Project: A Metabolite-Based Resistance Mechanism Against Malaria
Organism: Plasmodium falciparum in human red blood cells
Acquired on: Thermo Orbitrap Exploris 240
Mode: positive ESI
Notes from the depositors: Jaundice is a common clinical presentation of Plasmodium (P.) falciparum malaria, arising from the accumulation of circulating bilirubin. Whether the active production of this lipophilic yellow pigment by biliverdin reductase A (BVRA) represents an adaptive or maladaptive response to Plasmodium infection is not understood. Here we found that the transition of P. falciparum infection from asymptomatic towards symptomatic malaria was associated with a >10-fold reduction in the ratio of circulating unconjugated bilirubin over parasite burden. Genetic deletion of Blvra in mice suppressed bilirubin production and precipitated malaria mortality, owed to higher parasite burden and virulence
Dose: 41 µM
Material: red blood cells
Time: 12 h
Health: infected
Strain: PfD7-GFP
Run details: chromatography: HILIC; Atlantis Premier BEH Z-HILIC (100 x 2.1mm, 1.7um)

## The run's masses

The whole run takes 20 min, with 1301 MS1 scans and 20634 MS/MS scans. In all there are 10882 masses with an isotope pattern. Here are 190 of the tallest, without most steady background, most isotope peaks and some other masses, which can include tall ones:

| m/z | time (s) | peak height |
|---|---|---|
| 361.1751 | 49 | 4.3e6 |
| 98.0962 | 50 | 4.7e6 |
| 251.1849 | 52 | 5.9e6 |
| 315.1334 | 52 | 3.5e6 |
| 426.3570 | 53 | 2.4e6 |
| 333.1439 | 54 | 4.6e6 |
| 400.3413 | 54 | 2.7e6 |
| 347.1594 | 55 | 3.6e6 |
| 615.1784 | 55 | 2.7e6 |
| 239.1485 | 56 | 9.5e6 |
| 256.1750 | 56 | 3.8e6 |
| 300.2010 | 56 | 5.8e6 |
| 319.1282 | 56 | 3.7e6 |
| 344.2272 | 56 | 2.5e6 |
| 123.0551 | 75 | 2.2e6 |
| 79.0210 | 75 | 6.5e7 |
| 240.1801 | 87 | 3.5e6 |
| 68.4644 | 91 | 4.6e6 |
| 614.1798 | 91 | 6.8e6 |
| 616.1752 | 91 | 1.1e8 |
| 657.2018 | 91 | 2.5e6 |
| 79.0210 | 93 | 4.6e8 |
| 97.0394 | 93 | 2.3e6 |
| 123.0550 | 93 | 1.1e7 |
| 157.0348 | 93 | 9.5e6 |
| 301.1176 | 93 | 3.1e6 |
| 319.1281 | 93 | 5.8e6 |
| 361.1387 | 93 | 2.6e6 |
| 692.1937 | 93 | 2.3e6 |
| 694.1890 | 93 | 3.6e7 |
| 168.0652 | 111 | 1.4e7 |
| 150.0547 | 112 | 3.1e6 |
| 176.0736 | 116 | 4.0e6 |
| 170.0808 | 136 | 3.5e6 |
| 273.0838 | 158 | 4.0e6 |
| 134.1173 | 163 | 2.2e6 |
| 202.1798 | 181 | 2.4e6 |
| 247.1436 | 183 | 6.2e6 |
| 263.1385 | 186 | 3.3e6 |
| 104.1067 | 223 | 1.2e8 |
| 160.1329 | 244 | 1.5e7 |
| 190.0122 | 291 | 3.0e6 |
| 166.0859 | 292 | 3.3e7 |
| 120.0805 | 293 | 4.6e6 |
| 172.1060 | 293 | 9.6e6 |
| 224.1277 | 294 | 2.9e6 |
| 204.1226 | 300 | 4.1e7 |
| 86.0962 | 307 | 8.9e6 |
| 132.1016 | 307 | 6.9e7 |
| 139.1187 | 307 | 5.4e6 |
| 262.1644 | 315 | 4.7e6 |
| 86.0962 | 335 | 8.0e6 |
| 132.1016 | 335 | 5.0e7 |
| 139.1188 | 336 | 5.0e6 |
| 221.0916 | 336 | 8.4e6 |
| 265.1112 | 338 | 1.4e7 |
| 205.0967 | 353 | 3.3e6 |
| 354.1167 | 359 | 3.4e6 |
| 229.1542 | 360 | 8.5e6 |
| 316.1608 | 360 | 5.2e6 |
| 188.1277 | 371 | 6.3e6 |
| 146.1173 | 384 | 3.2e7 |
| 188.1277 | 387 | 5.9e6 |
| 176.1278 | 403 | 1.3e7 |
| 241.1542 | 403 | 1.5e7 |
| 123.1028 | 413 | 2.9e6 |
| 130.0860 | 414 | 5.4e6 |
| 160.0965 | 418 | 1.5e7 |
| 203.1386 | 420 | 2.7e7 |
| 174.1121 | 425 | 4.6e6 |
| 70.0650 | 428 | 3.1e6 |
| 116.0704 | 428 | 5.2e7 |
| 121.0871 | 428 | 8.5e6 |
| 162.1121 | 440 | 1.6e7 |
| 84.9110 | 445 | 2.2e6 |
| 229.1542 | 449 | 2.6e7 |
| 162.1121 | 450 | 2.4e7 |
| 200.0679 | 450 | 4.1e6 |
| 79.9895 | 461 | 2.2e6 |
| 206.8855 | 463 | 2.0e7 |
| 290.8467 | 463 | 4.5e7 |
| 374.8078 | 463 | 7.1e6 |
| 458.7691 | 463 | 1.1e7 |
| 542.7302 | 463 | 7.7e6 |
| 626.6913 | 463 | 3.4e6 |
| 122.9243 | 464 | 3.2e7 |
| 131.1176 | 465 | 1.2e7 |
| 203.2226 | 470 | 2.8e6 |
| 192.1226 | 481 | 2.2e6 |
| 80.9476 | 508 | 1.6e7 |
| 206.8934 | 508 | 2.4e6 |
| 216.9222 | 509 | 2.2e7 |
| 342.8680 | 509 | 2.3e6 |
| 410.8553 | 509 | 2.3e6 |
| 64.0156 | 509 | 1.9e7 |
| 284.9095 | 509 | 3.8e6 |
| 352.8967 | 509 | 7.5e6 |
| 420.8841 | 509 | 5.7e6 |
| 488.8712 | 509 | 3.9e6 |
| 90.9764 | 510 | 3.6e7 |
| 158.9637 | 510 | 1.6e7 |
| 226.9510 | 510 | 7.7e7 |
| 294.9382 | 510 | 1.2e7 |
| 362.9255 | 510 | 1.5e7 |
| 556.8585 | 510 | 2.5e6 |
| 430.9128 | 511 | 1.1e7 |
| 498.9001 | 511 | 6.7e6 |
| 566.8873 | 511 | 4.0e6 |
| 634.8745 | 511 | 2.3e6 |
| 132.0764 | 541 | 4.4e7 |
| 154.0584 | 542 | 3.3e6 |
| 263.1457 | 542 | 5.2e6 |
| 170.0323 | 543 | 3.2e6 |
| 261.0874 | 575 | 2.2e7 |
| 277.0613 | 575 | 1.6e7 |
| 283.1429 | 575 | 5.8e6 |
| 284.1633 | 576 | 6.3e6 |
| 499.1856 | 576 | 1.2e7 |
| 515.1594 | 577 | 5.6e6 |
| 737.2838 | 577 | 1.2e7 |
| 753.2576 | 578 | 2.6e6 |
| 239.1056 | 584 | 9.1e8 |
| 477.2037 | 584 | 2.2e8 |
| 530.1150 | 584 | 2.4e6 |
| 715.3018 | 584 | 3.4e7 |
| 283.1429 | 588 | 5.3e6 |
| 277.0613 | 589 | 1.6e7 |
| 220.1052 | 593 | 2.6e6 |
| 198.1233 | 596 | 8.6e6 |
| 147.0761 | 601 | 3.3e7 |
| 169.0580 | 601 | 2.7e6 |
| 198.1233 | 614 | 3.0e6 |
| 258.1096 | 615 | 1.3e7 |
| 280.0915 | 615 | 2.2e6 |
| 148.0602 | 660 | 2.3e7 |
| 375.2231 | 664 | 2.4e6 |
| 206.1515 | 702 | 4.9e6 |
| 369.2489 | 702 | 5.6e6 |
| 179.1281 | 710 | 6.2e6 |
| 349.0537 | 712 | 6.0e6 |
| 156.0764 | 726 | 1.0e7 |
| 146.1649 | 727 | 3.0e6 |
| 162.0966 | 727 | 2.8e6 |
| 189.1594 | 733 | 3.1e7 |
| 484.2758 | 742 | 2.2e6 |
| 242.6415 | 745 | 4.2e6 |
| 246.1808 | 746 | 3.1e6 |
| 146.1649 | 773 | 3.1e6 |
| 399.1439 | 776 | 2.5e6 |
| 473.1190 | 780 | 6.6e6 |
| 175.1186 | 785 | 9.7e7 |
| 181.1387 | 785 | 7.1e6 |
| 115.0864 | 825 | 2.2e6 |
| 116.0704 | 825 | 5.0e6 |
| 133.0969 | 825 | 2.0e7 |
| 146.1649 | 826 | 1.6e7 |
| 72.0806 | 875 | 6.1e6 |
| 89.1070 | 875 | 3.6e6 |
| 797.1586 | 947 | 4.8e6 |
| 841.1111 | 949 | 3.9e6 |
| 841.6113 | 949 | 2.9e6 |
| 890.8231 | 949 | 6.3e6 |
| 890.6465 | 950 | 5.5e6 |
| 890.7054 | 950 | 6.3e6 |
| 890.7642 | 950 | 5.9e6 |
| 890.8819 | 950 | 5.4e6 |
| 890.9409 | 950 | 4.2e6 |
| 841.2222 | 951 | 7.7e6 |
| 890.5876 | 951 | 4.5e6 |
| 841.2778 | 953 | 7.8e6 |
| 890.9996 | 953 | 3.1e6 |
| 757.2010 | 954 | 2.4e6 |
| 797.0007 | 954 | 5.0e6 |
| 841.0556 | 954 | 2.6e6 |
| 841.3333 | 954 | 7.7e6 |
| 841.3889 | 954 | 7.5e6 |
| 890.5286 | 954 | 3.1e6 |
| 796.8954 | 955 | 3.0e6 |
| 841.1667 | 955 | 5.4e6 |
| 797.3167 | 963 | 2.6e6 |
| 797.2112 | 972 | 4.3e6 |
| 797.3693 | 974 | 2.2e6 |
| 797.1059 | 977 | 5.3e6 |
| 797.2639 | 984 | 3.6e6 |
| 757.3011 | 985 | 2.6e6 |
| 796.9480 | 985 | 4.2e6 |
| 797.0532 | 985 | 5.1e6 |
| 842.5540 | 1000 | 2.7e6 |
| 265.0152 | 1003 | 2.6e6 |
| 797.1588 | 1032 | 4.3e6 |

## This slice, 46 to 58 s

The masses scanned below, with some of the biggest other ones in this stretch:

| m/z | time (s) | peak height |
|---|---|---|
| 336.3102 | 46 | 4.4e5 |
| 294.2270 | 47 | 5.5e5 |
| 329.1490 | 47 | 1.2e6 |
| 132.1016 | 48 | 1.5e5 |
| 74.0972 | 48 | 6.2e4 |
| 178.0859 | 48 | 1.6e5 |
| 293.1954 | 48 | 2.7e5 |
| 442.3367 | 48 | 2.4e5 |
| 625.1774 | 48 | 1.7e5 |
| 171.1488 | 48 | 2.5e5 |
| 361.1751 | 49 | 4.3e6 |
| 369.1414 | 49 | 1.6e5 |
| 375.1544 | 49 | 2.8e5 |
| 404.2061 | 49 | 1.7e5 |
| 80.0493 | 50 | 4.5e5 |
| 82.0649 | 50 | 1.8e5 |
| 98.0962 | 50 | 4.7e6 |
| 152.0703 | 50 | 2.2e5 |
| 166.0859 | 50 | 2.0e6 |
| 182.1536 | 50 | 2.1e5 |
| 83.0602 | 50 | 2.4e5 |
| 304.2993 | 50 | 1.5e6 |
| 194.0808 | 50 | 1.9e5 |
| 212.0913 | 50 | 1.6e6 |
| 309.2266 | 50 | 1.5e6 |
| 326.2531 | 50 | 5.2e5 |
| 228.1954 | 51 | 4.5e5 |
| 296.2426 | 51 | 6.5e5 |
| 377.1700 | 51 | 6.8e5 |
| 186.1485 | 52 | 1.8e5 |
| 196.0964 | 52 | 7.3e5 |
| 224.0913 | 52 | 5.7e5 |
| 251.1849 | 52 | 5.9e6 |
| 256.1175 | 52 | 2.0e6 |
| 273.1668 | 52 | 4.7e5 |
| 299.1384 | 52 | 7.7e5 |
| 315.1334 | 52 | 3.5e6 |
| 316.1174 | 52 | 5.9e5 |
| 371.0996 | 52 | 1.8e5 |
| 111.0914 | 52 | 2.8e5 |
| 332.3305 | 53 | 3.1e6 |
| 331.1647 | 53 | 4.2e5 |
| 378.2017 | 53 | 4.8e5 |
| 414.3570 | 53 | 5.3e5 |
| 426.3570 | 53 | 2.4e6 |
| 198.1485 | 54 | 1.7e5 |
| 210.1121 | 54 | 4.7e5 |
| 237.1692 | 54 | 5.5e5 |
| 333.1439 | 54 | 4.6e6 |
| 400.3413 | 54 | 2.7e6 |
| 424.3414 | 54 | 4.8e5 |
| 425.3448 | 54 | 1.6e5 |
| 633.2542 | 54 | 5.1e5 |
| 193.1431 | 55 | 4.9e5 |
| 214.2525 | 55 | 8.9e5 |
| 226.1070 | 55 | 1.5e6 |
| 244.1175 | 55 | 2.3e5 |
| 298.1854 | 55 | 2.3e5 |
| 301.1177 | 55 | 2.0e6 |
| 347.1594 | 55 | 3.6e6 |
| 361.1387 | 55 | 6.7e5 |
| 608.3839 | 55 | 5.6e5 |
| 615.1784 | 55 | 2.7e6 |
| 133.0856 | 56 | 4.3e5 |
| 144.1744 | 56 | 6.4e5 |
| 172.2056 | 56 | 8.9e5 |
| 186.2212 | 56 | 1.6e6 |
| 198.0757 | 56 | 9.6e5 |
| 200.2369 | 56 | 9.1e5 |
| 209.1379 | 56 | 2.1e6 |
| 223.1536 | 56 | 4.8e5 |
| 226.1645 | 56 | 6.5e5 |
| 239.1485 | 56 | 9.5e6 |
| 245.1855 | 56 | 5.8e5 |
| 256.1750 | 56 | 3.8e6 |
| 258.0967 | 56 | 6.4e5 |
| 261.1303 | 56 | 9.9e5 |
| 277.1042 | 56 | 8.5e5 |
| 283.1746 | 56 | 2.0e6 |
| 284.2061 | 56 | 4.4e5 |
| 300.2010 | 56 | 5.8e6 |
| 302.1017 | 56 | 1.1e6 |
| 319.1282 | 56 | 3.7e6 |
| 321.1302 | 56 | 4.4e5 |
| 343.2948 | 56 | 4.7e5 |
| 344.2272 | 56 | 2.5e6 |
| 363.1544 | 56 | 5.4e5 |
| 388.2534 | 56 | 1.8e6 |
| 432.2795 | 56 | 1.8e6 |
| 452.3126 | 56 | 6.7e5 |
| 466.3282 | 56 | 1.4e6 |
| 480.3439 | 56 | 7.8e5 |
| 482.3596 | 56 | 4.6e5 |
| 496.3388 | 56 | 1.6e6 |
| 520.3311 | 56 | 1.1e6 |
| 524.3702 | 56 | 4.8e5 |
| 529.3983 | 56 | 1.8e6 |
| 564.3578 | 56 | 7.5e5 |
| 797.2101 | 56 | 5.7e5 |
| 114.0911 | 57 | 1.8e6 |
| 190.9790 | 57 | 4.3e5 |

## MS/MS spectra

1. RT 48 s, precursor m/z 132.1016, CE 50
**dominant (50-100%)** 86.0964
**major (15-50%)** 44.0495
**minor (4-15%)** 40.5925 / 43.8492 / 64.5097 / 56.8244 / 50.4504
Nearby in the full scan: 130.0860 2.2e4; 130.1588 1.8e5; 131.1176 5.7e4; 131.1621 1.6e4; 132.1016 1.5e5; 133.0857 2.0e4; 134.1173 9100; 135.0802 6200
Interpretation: Likely formula C6H13NO2 ([M+H]+, ion C6H14NO2+).
Structure candidates for C6H13NO2 [M+H]+, most likely first: Leucine, CC(C)CC(N)C(=O)O 0.38 | not listed 0.62
Peak formulas, by exact mass: m/z 86.0964 C5H12N+ (loss of CH2O2) | m/z 44.0495 C2H6N+ (loss of C4H8O2)

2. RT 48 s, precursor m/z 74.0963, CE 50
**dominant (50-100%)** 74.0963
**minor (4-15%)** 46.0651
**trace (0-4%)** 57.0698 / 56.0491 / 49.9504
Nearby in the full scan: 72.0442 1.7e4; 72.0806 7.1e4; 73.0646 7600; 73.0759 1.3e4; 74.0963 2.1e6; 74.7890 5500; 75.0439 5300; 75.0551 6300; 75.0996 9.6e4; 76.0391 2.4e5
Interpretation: The ion is C4H12N+. May be an in-source fragment.
Peak formulas, by exact mass: m/z 74.0963 C4H12N+ (precursor) | m/z 57.0698 C4H9+ (loss of NH3) | m/z 46.0651 C2H8N+ (loss of C2H4)

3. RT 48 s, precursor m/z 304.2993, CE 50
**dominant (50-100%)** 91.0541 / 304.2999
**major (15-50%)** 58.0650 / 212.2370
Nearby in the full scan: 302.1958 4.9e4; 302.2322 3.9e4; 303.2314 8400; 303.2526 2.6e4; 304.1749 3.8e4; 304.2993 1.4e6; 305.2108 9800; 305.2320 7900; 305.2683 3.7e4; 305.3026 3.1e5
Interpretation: The ion is C21H38N+.
Peak formulas, by exact mass: m/z 304.2999 C21H38N+ (precursor) | m/z 212.2370 C14H30N+ (loss of C7H8) | m/z 91.0541 C7H7+ | m/z 58.0650 C3H8N+

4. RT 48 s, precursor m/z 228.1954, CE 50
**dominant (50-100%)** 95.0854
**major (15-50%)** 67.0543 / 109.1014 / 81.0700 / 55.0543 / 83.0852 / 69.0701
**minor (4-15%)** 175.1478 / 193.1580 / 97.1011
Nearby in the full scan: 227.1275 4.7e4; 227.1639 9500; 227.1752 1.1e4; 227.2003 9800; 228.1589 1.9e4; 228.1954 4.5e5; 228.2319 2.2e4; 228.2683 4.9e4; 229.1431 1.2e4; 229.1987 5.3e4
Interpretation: The ion is C13H26NO2+.
Peak formulas, by exact mass: m/z 193.1580 C13H21O+ (loss of H2O + NH3) | m/z 175.1478 C13H19+ (loss of 2 H2O + NH3) | m/z 109.1014 C8H13+ | m/z 97.1011 C7H13+ | m/z 95.0854 C7H11+ | m/z 83.0852 C6H11+ | m/z 81.0700 C6H9+ | m/z 69.0701 C5H9+ | m/z 67.0543 C5H7+ | m/z 55.0543 C4H7+

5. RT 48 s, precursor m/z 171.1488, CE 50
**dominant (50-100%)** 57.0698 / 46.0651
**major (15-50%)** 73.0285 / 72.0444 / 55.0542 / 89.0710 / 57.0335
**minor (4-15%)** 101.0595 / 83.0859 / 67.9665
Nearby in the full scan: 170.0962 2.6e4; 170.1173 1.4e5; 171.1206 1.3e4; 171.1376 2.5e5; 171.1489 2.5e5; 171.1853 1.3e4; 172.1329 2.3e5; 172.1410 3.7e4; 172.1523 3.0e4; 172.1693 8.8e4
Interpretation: Tentatively 3-Cyclohexyl-1,1-dimethylurea, CN(C)C(=O)NC1CCCCC1 (C9H18N2O, [M+H]+). The spectrum may be mixed.
Structure candidates for C9H18N2O [M+H]+, most likely first: 3-Cyclohexyl-1,1-dimethylurea, CN(C)C(=O)NC1CCCCC1 0.52 | N,N,4,4,6-pentamethyl-5,6-dihydro-1,3-oxazin-2-amine, CC1CC(C)(C)N=C(N(C)C)O1 0.05 | not listed 0.43
Peak formulas, by exact mass: m/z 89.0710 C3H9N2O+ (loss of C6H10) | m/z 83.0859 C6H11+ (loss of C3H8N2O) | m/z 72.0444 C3H6NO+ (loss of C6H13N) | m/z 57.0698 C4H9+ | m/z 57.0335 C3H5O+ | m/z 55.0542 C4H7+ | m/z 46.0651 C2H8N+

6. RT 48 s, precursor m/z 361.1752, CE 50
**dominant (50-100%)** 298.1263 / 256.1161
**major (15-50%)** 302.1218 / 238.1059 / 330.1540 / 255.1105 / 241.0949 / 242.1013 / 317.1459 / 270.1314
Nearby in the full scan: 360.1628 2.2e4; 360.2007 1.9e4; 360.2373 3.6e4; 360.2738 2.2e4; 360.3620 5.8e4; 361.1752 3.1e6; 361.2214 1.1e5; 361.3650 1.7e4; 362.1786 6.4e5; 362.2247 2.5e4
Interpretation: Tentative composition C19H25N2O5+.

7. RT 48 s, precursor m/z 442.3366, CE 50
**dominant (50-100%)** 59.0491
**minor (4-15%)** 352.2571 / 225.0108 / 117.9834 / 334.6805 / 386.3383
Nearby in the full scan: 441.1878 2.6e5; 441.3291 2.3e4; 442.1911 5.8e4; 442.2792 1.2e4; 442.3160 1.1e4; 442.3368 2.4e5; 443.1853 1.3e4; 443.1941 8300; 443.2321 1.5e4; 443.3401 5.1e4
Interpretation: Tentatively PPG (7), CC(O)COC(C)COC(C)COC(C)COC(C)COC(C)COC(C)CO (C21H44O8, [M+NH4]+). A better scan would help confirm this.
Structure candidates for C21H44O8 [M+NH4]+, most likely first: PPG (7), CC(O)COC(C)COC(C)COC(C)COC(C)COC(C)COC(C)CO 0.53 | not listed 0.47
Peak formulas, by exact mass: m/z 59.0491 C3H7O+

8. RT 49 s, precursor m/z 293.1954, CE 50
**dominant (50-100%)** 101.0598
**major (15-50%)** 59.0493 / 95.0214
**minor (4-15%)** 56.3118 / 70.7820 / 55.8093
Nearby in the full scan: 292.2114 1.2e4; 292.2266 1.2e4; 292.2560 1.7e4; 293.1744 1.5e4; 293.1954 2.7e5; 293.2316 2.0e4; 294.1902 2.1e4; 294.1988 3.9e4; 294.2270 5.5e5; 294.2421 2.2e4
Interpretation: The ion is C14H29O6+.
Structure candidates for C14H28O6 [M+H]+, most likely first: CC(=O)OC(C)COC(C)COC(C)COC(C)CO (in silico) 0.10 | CC(=O)OC(C)COC(C)COCC(C)OCC(C)O (in silico) 0.03 | not listed 0.87
Peak formulas, by exact mass: m/z 101.0598 C5H9O2+ | m/z 59.0493 C3H7O+

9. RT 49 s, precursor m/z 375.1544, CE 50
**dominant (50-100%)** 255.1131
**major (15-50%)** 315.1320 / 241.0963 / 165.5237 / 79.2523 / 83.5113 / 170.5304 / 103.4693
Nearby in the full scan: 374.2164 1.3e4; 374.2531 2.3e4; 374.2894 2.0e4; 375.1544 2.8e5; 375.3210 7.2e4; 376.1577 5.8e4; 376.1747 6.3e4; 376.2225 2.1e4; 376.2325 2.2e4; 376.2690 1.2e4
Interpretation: The ion is C19H23N2O6+.

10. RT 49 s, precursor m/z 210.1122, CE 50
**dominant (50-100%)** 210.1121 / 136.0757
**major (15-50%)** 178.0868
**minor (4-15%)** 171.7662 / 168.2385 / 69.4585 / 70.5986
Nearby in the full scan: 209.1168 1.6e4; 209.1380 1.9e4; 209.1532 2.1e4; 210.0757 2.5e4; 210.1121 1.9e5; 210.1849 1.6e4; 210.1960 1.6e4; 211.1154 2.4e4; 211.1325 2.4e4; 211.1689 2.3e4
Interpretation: The ion is C11H16NO3+.
Peak formulas, by exact mass: m/z 210.1121 C11H16NO3+ (precursor) | m/z 178.0868 C10H12NO2+ (loss of CH4O) | m/z 136.0757 C8H10NO+ (loss of C3H6O2)

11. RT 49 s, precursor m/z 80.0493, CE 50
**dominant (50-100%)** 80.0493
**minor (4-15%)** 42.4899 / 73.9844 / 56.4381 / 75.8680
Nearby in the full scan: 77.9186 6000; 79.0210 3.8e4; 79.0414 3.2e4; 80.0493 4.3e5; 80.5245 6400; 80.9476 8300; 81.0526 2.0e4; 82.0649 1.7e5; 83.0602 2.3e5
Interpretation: The ion is C5H6N+. May be an in-source fragment.

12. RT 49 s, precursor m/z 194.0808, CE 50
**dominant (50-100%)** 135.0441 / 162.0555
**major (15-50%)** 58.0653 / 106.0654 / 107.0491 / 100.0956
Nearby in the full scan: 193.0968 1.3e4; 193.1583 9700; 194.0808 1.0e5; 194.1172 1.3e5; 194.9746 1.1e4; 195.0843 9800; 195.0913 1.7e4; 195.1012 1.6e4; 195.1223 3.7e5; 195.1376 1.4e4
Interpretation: The ion is C10H12NO3+. A better scan would help confirm this. The spectrum may be mixed.
Peak formulas, by exact mass: m/z 162.0555 C9H8NO2+ (loss of CH4O) | m/z 135.0441 C8H7O2+ (loss of C2H5NO) | m/z 107.0491 C7H7O+ (loss of C3H5NO2) | m/z 106.0654 C7H8N+ (loss of C3H4O3) | m/z 58.0653 C3H8N+

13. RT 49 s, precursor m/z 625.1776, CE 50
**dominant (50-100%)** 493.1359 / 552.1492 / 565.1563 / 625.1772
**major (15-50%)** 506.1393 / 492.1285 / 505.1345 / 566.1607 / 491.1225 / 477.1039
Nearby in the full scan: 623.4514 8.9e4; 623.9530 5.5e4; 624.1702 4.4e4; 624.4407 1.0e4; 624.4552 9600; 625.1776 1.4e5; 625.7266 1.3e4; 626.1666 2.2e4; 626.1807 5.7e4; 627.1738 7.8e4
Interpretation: Precursor loses C2H4O2 to 565.1563, C5H8O4 to 493.1359.

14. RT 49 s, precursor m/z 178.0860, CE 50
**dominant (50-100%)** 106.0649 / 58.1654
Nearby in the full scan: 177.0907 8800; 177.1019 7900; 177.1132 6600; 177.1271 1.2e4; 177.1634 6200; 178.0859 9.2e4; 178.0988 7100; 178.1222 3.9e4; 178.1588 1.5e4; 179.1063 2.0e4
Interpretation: The ion is C10H12NO2+. A better scan would help confirm this.
Peak formulas, by exact mass: m/z 106.0649 C7H8N+ (loss of C3H4O2)

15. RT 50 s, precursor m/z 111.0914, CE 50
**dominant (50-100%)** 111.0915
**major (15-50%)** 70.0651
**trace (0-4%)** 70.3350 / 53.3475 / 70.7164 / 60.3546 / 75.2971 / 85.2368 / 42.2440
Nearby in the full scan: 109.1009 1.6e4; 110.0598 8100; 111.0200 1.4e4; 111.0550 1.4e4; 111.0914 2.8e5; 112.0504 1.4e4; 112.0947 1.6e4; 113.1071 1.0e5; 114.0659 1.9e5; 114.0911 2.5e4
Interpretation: The ion is C6H11N2+. A better scan would help confirm this.
Peak formulas, by exact mass: m/z 111.0915 C6H11N2+ (precursor) | m/z 70.0651 C4H8N+ (loss of C2H3N)

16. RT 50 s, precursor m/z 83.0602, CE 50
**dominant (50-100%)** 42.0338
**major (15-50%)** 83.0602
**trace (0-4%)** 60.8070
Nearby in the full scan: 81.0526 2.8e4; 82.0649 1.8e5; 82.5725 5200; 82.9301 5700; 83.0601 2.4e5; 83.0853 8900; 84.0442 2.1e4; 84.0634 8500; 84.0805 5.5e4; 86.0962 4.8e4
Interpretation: The ion is C4H7N2+. A better scan would help confirm this.
Peak formulas, by exact mass: m/z 83.0602 C4H7N2+ (precursor) | m/z 42.0338 C2H4N+ (loss of C2H3N)

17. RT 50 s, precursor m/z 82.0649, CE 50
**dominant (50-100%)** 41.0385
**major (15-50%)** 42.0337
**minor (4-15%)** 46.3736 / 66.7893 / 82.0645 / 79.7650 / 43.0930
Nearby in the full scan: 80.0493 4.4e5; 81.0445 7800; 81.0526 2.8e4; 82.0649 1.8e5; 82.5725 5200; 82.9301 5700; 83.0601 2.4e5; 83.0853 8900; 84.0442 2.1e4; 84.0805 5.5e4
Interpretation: The ion is C5H8N+.
Peak formulas, by exact mass: m/z 82.0645 C5H8N+ (precursor) | m/z 42.0337 C2H4N+ (loss of C3H4) | m/z 41.0385 C3H5+ (loss of C2H3N)

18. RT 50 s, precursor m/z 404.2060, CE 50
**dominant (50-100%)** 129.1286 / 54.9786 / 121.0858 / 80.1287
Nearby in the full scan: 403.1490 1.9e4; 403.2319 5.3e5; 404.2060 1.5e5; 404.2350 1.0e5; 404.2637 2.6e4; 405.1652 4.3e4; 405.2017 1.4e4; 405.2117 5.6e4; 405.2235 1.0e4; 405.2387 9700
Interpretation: Tentative composition C22H30NO6+.

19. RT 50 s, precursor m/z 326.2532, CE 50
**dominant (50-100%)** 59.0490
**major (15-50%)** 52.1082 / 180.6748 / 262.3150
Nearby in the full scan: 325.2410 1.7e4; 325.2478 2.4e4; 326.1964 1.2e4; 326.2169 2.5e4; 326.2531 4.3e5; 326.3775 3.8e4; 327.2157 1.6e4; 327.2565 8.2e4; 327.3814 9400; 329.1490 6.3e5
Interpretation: The ion is C15H36NO6+. Another ion of the same compound would help confirm this.
Peak formulas, by exact mass: m/z 59.0490 C3H7O+

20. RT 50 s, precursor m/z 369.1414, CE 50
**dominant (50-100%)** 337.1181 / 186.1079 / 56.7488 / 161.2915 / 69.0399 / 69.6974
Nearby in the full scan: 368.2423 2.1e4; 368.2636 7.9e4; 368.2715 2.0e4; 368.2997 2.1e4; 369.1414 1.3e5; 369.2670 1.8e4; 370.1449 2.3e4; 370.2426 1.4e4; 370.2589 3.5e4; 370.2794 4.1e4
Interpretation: The ion is C18H22N2NaO5+. Another ion of the same compound would help confirm this. Some main peaks are unassigned, so the spectrum may be mixed.

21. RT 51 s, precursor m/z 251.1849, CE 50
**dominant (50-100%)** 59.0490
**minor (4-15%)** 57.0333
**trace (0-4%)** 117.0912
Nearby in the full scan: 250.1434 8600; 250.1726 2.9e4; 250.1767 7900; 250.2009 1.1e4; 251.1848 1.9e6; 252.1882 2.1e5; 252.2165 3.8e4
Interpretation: Tentatively Tetrapropylene glycol, CC(O)COC(C)COC(C)COC(C)CO (C12H26O5, [M+H]+).
Structure candidates for C12H26O5 [M+H]+, most likely first: Tetrapropylene glycol, CC(O)COC(C)COC(C)COC(C)CO 0.53 | CC(O)COCC(C)OC(C)COCC(C)O 0.07 | 1-[2-[2-(2-hydroxypropoxy)propoxy]propoxy]propan-2-ol, CC(O)COCC(C)OCC(C)OCC(C)O 0.06 | 3-[3-[3-(3-hydroxypropoxy)propoxy]propoxy]propan-1-ol, OCCCOCCCOCCCOCCCO 0.04 | not listed 0.30
Peak formulas, by exact mass: m/z 59.0490 C3H7O+ | m/z 57.0333 C3H5O+

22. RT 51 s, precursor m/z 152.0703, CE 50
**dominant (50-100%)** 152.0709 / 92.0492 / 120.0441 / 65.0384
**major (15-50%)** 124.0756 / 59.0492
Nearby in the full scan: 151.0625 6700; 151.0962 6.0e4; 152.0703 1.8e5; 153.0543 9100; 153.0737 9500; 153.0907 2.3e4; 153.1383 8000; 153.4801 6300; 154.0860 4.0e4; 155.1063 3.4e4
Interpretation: The ion is C8H10NO2+.
Peak formulas, by exact mass: m/z 152.0709 C8H10NO2+ (precursor) | m/z 124.0756 C7H10NO+ (loss of CO) | m/z 120.0441 C7H6NO+ (loss of CH4O) | m/z 92.0492 C6H6N+ (loss of C2H4O2) | m/z 65.0384 C5H5+ (loss of C3H5NO2) | m/z 59.0492 C3H7O+ (loss of C5H3NO)

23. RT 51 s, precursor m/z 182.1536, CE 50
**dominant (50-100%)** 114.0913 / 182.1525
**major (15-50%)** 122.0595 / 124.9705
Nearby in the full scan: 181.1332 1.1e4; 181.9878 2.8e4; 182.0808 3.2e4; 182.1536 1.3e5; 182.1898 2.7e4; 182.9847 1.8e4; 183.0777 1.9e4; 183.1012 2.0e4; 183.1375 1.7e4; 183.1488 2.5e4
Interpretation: Likely formula C11H19NO ([M+H]+, ion C11H20NO+).
Peak formulas, by exact mass: m/z 182.1525 C11H20NO+ (precursor) | m/z 114.0913 C6H12NO+ (loss of C5H8)

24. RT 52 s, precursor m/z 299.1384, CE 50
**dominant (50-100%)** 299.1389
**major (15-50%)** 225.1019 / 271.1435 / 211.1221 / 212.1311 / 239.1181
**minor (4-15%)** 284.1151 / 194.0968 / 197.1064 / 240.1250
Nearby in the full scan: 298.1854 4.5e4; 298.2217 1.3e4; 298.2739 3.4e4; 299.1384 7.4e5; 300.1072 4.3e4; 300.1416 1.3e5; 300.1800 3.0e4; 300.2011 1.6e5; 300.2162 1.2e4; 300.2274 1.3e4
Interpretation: Likely formula C17H18N2O3 ([M+H]+, ion C17H19N2O3+).
Peak formulas, by exact mass: m/z 299.1389 C17H19N2O3+ (precursor) | m/z 284.1151 C16H16N2O3+• | m/z 271.1435 C16H19N2O2+ (loss of CO) | m/z 240.1250 C15H16N2O+• | m/z 239.1181 C15H15N2O+ (loss of C2H4O2) | m/z 225.1019 C14H13N2O+ (loss of C3H6O2) | m/z 212.1311 C14H16N2+• | m/z 211.1221 C14H15N2+ (loss of C3H4O3) | m/z 197.1064 C13H13N2+ | m/z 194.0968 C14H12N+

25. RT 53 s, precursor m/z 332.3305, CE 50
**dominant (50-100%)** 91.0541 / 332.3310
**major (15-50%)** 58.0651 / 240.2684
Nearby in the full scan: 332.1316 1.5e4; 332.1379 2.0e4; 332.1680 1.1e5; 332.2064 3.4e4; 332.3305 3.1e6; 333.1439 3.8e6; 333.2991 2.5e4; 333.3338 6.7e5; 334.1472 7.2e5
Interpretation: [M]+ of C23H42N: Benzyl-dimethyl-tetradecylammonium, CCCCCCCCCCCCCC[N+](C)(C)Cc1ccccc1, or an isomer much like it.
Peak formulas, by exact mass: m/z 332.3310 C23H42N+ (precursor) | m/z 240.2684 C16H34N+ (loss of C7H8) | m/z 91.0541 C7H7+ | m/z 58.0651 C3H8N+

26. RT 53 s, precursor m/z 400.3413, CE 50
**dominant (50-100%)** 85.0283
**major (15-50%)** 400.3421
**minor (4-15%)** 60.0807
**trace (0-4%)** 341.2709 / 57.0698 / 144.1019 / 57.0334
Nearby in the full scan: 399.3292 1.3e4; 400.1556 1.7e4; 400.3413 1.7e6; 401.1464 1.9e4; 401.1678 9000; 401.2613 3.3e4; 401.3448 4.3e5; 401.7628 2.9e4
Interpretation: The ion is C23H46NO4+.
Peak formulas, by exact mass: m/z 400.3421 C23H46NO4+ (precursor) | m/z 85.0283 C4H5O2+ | m/z 60.0807 C3H10N+

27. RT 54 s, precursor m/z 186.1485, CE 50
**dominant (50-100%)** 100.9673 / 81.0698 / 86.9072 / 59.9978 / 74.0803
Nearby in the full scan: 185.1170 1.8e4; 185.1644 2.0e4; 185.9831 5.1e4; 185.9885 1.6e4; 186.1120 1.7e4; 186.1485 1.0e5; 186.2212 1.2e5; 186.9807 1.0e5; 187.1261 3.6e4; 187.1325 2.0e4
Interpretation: The ion is C10H20NO2+. Some main peaks are unassigned, so the spectrum may be mixed. The spectrum may be mixed.

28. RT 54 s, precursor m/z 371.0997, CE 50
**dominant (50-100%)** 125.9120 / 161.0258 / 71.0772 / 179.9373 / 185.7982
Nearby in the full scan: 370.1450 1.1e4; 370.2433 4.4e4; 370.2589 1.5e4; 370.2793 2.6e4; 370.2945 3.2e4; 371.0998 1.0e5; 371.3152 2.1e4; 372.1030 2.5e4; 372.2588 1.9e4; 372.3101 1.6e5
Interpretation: Tentative composition C17H20KN2O5+. Another ion of the same compound would help confirm this. Some main peaks are unassigned, so the spectrum may be mixed.

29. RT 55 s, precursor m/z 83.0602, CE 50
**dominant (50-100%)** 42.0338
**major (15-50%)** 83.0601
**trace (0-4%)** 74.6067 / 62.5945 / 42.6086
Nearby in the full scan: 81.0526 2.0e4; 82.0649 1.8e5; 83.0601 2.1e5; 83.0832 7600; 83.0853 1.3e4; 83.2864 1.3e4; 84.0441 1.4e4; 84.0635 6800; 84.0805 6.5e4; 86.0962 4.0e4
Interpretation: The ion is C4H7N2+. A better scan would help confirm this.
Peak formulas, by exact mass: m/z 83.0601 C4H7N2+ (precursor) | m/z 42.0338 C2H4N+ (loss of C2H3N)

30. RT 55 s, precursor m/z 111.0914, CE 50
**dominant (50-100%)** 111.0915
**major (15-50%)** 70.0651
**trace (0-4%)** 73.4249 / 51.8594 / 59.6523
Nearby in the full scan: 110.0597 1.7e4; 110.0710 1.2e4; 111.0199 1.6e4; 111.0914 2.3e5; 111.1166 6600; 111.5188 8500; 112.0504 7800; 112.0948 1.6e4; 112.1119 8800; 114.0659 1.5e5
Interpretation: The ion is C6H11N2+. A better scan would help confirm this.
Peak formulas, by exact mass: m/z 111.0915 C6H11N2+ (precursor) | m/z 70.0651 C4H8N+ (loss of C2H3N)

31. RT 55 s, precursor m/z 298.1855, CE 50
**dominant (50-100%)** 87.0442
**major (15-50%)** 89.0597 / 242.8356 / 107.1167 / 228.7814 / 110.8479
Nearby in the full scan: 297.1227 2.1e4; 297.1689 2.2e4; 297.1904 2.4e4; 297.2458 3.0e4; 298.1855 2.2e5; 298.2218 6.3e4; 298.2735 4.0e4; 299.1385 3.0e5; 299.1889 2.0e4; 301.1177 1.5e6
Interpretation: Likely formula C12H24O7 ([M+NH4]+, ion C12H28NO7+). A better scan would help confirm this.
Structure candidates for C12H24O7 [M+NH4]+, most likely first: O=CCOCCOCCOCCOCCOCCO 0.17 | 1,4,7,10,13,16-hexaoxacyclooctadecan-2-ol, OC1COCCOCCOCCOCCOCCO1 0.06 | not listed 0.77
Peak formulas, by exact mass: m/z 89.0597 C4H9O2+ | m/z 87.0442 C4H7O2+

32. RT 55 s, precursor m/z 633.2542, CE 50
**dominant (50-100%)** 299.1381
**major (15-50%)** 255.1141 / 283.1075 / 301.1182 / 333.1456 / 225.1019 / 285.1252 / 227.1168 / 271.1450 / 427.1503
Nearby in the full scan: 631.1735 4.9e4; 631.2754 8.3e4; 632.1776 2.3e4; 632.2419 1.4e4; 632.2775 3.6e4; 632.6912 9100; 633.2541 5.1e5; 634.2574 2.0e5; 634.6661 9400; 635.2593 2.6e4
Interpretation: Tentative composition C33H37N4O9+. This spectrum alone may not be enough to confirm it.
Peak formulas, by exact mass: m/z 427.1503 C22H23N2O7+ | m/z 301.1182 C16H17N2O4+ | m/z 299.1381 C17H19N2O3+ | m/z 285.1252 C19H15N3+• | m/z 283.1075 C16H15N2O3+ | m/z 227.1168 C14H15N2O+ | m/z 225.1019 C14H13N2O+

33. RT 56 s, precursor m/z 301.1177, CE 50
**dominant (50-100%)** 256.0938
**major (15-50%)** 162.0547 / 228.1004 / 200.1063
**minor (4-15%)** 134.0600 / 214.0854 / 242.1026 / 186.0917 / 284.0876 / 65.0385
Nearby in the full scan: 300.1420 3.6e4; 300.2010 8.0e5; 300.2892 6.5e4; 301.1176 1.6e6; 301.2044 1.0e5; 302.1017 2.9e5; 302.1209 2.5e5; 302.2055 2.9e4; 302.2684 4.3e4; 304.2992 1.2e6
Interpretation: The ion is C16H17N2O4+. Another ion of the same compound would help confirm this.

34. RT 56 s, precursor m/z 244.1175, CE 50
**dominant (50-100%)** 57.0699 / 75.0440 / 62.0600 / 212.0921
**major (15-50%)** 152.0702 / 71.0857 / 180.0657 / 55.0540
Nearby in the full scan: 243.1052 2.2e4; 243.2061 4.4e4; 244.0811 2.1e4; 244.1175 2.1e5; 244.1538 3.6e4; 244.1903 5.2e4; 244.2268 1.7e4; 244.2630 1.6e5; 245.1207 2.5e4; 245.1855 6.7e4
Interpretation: Tentative composition C11H18NO5+. The spectrum may be mixed.
Peak formulas, by exact mass: m/z 212.0921 C10H14NO4+ (loss of CH4O) | m/z 180.0657 C9H10NO3+ | m/z 152.0702 C8H10NO2+ (loss of C3H8O3) | m/z 75.0440 C3H7O2+ | m/z 71.0857 C5H11+ | m/z 62.0600 C2H8NO+ | m/z 57.0699 C4H9+ | m/z 55.0540 C4H7+

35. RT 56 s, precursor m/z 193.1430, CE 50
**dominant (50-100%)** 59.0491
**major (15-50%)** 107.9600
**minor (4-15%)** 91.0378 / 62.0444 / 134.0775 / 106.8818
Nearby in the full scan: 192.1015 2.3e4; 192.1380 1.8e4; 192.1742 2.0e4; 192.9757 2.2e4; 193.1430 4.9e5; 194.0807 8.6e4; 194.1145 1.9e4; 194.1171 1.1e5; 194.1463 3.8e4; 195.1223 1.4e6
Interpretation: Tentative composition C9H21O4+.
Peak formulas, by exact mass: m/z 59.0491 C3H7O+

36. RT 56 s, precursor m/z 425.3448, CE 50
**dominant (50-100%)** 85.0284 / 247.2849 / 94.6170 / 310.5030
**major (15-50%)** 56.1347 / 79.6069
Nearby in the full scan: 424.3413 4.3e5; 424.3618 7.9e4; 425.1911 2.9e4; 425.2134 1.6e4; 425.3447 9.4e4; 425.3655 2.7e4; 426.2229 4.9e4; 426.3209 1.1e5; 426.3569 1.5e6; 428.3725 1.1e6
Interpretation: The ion is C25H46NO4+. What was isolated is the M+1 isotope of that ion.

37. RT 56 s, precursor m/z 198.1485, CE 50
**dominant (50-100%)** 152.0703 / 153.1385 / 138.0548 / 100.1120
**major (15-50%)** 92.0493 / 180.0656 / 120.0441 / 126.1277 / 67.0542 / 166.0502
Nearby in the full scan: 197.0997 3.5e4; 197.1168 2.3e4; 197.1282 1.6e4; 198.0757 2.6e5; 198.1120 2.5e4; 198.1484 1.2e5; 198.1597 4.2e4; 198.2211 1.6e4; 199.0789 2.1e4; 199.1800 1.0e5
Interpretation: Tentative composition C11H20NO2+. A better scan would help confirm this. Some main peaks are unassigned, so the spectrum may be mixed. The spectrum may be mixed.

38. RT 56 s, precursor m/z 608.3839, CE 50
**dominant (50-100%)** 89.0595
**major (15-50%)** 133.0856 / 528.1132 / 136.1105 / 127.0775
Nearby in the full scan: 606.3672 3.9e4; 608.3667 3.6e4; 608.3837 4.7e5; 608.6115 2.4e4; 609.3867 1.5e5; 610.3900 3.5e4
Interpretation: Tentatively HO-PEG13-OH, OCCOCCOCCOCCOCCOCCOCCOCCOCCOCCOCCOCCOCCO (C26H54O14, [M+NH4]+).
Structure candidates for C26H54O14 [M+NH4]+, most likely first: HO-PEG13-OH, OCCOCCOCCOCCOCCOCCOCCOCCOCCOCCOCCOCCOCCO 0.67 | not listed 0.33
Peak formulas, by exact mass: m/z 133.0856 C6H13O3+ | m/z 89.0595 C4H9O2+

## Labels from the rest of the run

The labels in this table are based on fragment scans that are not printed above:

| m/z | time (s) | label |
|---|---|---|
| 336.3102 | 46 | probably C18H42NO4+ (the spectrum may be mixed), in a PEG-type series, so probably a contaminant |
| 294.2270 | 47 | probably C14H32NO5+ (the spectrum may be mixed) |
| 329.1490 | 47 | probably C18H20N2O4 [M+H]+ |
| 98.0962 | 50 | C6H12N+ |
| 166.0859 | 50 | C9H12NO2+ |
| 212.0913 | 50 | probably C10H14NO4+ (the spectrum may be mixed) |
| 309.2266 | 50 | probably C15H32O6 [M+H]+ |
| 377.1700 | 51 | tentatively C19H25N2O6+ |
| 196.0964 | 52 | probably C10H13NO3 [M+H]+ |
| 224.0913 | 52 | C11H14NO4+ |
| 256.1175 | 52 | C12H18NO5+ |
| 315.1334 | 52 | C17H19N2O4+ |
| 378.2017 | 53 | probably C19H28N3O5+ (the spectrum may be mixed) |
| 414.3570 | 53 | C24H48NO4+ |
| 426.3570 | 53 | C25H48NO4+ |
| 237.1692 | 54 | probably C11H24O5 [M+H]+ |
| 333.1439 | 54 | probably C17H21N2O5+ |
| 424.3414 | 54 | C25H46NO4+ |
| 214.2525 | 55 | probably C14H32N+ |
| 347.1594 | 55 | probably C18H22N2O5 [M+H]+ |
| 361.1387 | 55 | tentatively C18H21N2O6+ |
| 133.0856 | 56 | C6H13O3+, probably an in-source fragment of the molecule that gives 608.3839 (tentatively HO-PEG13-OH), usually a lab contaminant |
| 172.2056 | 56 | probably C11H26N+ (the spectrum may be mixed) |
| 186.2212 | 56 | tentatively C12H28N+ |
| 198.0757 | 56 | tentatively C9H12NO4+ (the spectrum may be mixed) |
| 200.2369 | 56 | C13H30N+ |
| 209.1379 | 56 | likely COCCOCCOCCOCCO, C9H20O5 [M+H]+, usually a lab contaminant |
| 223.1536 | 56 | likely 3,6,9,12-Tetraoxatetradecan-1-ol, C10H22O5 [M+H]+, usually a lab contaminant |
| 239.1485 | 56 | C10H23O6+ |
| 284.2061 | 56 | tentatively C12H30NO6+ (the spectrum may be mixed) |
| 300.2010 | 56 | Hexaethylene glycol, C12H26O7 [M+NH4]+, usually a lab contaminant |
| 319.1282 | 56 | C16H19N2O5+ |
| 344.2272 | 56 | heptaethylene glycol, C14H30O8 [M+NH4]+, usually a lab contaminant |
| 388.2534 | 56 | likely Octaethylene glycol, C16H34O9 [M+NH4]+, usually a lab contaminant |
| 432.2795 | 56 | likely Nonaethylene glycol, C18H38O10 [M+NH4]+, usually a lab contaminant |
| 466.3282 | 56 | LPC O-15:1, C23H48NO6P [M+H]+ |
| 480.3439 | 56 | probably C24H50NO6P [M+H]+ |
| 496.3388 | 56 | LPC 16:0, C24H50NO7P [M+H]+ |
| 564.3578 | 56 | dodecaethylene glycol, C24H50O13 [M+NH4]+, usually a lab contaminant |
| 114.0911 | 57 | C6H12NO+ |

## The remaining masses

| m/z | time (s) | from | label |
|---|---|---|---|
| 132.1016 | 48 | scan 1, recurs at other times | probably C6H13NO2 [M+H]+ (perhaps background, or a peak's tail) |
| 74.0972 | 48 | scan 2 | C4H12N+ |
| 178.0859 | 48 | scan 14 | probably C10H12NO2+ |
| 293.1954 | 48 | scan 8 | C14H29O6+ |
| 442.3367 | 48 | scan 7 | tentatively PPG (7), C21H44O8 [M+NH4]+, usually a lab contaminant |
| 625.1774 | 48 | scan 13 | unknown |
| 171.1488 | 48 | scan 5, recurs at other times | tentatively 3-Cyclohexyl-1,1-dimethylurea, C9H18N2O [M+H]+ (the spectrum may be mixed) (perhaps background, or a peak's tail) |
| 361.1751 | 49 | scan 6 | tentatively C19H25N2O5+ |
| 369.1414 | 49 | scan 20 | probably C18H22N2NaO5+ (the spectrum may be mixed) |
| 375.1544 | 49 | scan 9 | probably C19H23N2O6+ |
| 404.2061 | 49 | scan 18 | tentatively C22H30NO6+ |
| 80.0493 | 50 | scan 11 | probably C5H6N+ |
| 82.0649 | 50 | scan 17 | C5H8N+ |
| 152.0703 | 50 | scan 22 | C8H10NO2+ |
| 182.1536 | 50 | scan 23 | probably C11H19NO [M+H]+ |
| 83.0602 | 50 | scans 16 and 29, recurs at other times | probably C4H7N2+ (perhaps background, or a peak's tail) |
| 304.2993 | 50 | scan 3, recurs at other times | C21H38N+ (perhaps background, or a peak's tail) |
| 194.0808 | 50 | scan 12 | probably C10H12NO3+ (the spectrum may be mixed) |
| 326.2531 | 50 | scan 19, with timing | probably [M+NH4]+ of the molecule that gives 309.2266 (C15H32O6) |
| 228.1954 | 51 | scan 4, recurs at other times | C13H26NO2+ (perhaps background, or a peak's tail) |
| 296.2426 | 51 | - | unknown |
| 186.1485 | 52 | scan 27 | probably C10H20NO2+ (the spectrum may be mixed) |
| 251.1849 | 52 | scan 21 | tentatively Tetrapropylene glycol, C12H26O5 [M+H]+, usually a lab contaminant |
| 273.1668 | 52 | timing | probably [M+Na]+ of the molecule that gives 251.1849 (tentatively Tetrapropylene glycol), usually a lab contaminant |
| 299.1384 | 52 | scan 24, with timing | C17H19N2O3+, probably an in-source fragment of the molecule that gives 633.2542 (tentatively C33H37N4O9+) |
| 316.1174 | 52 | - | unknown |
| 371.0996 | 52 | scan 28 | tentatively C17H20KN2O5+ (the spectrum may be mixed) |
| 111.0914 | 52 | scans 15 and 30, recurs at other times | probably C6H11N2+ (perhaps background, or a peak's tail) |
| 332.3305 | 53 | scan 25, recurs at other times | Benzyl-dimethyl-tetradecylammonium or an isomer, C23H42N [M]+, usually a lab contaminant (perhaps background, or a peak's tail) |
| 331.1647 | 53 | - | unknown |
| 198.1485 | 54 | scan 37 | tentatively C11H20NO2+ (the spectrum may be mixed) |
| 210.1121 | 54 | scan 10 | C11H16NO3+ |
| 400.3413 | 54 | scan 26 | C23H46NO4+ |
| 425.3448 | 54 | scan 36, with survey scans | probably an isotope peak of 424.3414 |
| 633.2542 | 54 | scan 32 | tentatively C33H37N4O9+ |
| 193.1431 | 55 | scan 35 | tentatively C9H21O4+ |
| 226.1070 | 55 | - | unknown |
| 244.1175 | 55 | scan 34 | tentatively C11H18NO5+ (the spectrum may be mixed) |
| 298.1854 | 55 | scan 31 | probably C12H24O7 [M+NH4]+ |
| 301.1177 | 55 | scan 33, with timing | probably [M+H-H2O]+ of the molecule that gives 319.1282 (C16H18N2O5) |
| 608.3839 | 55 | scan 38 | tentatively HO-PEG13-OH, C26H54O14 [M+NH4]+, usually a lab contaminant |
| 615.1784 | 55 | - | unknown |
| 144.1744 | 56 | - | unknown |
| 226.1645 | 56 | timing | probably [M+NH4]+ of the molecule that gives 209.1379 (likely COCCOCCOCCOCCO), usually a lab contaminant |
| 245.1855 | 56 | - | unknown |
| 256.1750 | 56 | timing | probably [M+NH4]+ of the molecule that gives 239.1485 (C10H22O6) |
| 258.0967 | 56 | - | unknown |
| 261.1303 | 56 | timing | probably [M+Na]+ of the molecule that gives 239.1485 (C10H22O6) |
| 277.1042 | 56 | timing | probably [M+K]+ of the molecule that gives 239.1485 (C10H22O6) |
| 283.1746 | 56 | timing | probably [M+H]+ of the molecule that gives 300.2010 (Hexaethylene glycol), usually a lab contaminant |
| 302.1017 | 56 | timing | probably [M+H-NH3]+ of the molecule that gives 319.1282 (C16H18N2O5) |
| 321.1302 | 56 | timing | probably [M+K]+ of the molecule that gives 300.2010 (Hexaethylene glycol), usually a lab contaminant |
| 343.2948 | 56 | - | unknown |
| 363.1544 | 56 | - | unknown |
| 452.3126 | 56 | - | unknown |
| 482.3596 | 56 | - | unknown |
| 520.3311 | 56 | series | likely a PEG-type polymer or detergent, in a series with steps of C2H4O |
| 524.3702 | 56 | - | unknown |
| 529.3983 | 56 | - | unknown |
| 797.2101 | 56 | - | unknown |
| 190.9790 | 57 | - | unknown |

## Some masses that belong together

- At 50 s, 2 masses probably come from one molecule, C15H32O6: 309.2266 [M+H]+ and 326.2531 [M+NH4]+.
- At 52 s, 2 masses probably come from one molecule, tentatively Tetrapropylene glycol (C12H26O5), usually a lab contaminant: 251.1849 [M+H]+ and 273.1668 [M+Na]+.
- At 55 s, 2 masses probably come from one molecule, tentatively HO-PEG13-OH (C26H54O14), usually a lab contaminant: 608.3839 [M+NH4]+ and 133.0856 fragment.
- At 56 s, 3 masses probably come from one molecule, Hexaethylene glycol (C12H26O7), usually a lab contaminant: 300.2010 [M+NH4]+, 283.1746 [M+H]+ and 321.1302 [M+K]+.
- At 56 s, 2 masses probably come from one molecule, likely COCCOCCOCCOCCO (C9H20O5), usually a lab contaminant: 209.1379 [M+H]+ and 226.1645 [M+NH4]+.
- At 56 s, 4 masses probably come from one molecule, C10H22O6: 239.1485 [M+H]+, 261.1303 [M+Na]+, 256.1750 [M+NH4]+ and 277.1042 [M+K]+.
- At 56 s, 3 masses probably come from one molecule, C16H18N2O5: 319.1282 [M+H]+, 301.1177 [M+H-H2O]+ and 302.1017 [M+H-NH3]+.